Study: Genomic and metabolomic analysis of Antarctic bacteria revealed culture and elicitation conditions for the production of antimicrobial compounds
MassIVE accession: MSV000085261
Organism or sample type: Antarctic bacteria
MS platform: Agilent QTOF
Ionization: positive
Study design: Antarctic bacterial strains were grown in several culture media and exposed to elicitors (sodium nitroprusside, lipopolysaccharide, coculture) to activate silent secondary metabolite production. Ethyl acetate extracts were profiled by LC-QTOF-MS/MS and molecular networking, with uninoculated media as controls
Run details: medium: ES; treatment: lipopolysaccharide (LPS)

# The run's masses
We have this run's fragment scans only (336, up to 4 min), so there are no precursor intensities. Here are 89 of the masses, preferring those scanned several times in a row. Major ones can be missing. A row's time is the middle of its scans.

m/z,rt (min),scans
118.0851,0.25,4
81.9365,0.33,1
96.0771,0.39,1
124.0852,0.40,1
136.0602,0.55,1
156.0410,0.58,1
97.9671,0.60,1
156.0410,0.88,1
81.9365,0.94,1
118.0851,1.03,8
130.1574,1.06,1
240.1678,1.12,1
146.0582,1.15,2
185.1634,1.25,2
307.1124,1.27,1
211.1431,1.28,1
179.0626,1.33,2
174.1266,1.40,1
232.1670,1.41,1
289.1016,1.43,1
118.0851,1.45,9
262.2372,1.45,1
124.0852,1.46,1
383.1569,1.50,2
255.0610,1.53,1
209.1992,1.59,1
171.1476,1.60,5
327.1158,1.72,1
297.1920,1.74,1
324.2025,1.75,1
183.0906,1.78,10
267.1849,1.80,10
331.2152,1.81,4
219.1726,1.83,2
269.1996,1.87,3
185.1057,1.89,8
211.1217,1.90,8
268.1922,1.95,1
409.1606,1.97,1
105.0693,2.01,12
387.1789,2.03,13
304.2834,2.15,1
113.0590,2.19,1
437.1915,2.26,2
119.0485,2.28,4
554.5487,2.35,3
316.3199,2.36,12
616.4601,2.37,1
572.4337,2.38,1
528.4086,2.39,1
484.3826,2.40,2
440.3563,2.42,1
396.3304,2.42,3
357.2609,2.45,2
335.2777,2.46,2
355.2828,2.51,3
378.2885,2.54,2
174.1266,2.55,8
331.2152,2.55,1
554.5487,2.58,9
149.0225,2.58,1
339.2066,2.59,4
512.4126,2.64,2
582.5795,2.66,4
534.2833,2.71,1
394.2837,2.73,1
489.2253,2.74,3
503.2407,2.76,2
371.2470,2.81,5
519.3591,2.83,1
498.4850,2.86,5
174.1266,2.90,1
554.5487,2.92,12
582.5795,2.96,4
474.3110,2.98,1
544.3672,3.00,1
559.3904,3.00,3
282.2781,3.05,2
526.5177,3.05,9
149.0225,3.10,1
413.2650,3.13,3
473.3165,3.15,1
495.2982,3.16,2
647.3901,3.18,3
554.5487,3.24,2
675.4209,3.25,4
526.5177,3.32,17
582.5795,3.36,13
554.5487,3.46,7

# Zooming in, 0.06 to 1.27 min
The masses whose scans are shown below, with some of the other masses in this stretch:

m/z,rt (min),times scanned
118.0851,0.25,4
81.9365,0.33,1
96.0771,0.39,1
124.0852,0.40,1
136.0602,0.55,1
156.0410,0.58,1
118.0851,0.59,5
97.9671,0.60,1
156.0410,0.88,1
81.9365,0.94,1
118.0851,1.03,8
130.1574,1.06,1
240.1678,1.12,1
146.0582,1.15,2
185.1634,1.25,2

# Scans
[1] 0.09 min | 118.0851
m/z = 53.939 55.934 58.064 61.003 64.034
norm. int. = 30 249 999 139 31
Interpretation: Ion formula probably C5H12NO2+.
Peak formulas, by exact mass:
m/z 58.064 C3H8N+ loss of C2H4O2

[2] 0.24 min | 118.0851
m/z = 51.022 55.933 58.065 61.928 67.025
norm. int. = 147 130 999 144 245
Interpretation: Ion formula probably C5H12NO2+.
Peak formulas, by exact mass:
m/z 51.022 C4H3+
m/z 58.065 C3H8N+ loss of C2H4O2

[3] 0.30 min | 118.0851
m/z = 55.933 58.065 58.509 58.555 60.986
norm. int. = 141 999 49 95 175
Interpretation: Ion formula C5H12NO2+; adduct and structure open. Class: Carboxylic acids and derivatives.
Peak formulas, by exact mass:
m/z 58.065 C3H8N+ loss of C2H4O2

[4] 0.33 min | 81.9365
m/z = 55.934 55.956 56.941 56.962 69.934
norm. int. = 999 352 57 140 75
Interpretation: Reads as inorganic or metal-containing ion.

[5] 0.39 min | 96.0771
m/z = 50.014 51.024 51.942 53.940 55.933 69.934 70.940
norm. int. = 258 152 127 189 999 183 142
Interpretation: Reads as inorganic or metal-containing ion.

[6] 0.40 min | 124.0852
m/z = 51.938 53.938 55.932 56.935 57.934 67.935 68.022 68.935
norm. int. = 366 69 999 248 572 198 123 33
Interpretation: Reads as inorganic or metal-containing ion.

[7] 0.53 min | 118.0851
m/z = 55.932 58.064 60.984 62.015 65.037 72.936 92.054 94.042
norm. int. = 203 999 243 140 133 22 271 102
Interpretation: Ion formula C5H12NO2+; adduct and structure open. Class: Carboxylic acids and derivatives.
Peak formulas, by exact mass:
m/z 58.064 C3H8N+ loss of C2H4O2
m/z 65.037 C5H5+ loss of 2 H2O + NH3

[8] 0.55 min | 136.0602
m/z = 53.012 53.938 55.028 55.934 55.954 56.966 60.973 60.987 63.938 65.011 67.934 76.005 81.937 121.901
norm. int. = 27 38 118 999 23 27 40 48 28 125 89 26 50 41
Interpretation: Ion formula probably C5H6N5+. Some main peaks are unassigned, so the spectrum may be mixed.

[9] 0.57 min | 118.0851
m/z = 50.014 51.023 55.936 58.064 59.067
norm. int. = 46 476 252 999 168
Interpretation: Ion formula probably C5H12NO2+.
Peak formulas, by exact mass:
m/z 51.023 C4H3+
m/z 58.064 C3H8N+ loss of C2H4O2

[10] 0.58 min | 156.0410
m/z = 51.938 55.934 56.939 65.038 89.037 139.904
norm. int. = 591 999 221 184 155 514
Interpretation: Ion formula probably C5H11KNO2+. Another ion of the same compound would help confirm this. Some main peaks are unassigned, so the spectrum may be mixed.

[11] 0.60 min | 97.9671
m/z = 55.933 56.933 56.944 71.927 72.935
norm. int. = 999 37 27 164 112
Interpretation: Reads as inorganic or metal-containing ion.

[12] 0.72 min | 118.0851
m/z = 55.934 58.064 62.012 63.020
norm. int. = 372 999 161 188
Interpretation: Ion formula C5H12NO2+; adduct and structure open. This scan alone may not settle the call.
Peak formulas, by exact mass:
m/z 58.064 C3H8N+ loss of C2H4O2

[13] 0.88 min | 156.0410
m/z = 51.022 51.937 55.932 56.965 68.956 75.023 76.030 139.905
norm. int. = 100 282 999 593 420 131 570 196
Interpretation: Ion formula probably C5H11KNO2+. Another ion of the same compound would help confirm this. Some main peaks are unassigned, so the spectrum may be mixed.

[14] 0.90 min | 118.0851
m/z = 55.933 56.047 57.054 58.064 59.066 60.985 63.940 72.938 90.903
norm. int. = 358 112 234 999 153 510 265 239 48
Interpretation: Ion formula C5H12NO2+; adduct and structure open. Some main peaks are unassigned, so the spectrum may be mixed.

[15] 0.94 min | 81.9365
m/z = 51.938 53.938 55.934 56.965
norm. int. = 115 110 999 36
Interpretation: Reads as inorganic or metal-containing ion.

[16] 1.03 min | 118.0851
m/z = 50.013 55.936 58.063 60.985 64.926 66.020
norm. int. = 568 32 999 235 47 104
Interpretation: Ion formula probably C5H12NO2+. Class: Carboxylic acids and derivatives.
Peak formulas, by exact mass:
m/z 58.063 C3H8N+ loss of C2H4O2

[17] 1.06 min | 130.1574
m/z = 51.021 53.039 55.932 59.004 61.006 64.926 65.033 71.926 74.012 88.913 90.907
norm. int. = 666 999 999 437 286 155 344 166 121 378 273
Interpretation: Ion formula probably C8H20N+. This scan alone may not settle the call. Some main peaks are unassigned, so the spectrum may be mixed.

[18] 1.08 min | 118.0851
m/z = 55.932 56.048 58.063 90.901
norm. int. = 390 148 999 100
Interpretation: Ion formula C5H12NO2+; adduct and structure open. This scan alone may not settle the call.
Peak formulas, by exact mass:
m/z 58.063 C3H8N+ loss of C2H4O2

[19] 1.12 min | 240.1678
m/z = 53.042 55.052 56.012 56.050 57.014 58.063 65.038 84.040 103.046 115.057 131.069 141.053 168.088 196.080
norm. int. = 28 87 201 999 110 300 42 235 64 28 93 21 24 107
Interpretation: Ion formula probably C12H22N3O2+. This scan alone may not settle the call.
Peak formulas, by exact mass:
m/z 55.052 C4H7+ loss of C8H15N3O2
m/z 56.012 C2H2NO+ loss of C10H20N2O
m/z 56.050 C3H6N+ loss of C9H16N2O2
m/z 58.063 C3H8N+ loss of C9H14N2O2
m/z 65.038 C5H5+ loss of C7H17N3O2

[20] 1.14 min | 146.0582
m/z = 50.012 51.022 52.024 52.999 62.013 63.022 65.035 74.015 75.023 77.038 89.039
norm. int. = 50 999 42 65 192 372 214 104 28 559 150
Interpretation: Ion formula C9H8NO+; adduct and structure open.
Peak formulas, by exact mass:
m/z 51.022 C4H3+ loss of C5H5NO
m/z 63.022 C5H3+ loss of C4H5NO
m/z 77.038 C6H5+ loss of C3H3NO
m/z 89.039 C7H5+ loss of C2H3NO

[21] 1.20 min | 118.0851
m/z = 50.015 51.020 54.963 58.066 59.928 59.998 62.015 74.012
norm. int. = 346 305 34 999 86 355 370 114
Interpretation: Ion formula probably C5H12NO2+.
Peak formulas, by exact mass:
m/z 58.066 C3H8N+ loss of C2H4O2

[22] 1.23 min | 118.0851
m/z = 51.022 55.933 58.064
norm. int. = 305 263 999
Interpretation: Ion formula probably C5H12NO2+.
Peak formulas, by exact mass:
m/z 51.022 C4H3+
m/z 58.064 C3H8N+ loss of C2H4O2

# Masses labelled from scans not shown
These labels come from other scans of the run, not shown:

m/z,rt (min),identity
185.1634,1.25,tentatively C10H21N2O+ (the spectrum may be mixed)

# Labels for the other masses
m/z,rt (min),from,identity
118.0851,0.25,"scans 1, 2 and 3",tentatively C5H12NO2+
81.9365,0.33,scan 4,probably an inorganic or metal-containing ion
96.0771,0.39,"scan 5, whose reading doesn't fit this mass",unknown
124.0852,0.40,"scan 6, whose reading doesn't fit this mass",unknown
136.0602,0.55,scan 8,tentatively C5H6N5+ (the spectrum may be mixed)
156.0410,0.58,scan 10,tentatively C5H11KNO2+ (the spectrum may be mixed)
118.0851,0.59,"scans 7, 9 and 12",C5H12NO2+
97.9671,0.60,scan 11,probably an inorganic or metal-containing ion
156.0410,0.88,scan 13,tentatively C5H11KNO2+ (the spectrum may be mixed)
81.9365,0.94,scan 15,probably an inorganic or metal-containing ion
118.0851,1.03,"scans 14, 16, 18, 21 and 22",probably C5H12NO2+ (the spectrum may be mixed)
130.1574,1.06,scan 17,tentatively C8H20N+ (the spectrum may be mixed)
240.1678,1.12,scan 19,tentatively C12H22N3O2+
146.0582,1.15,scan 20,C9H8NO+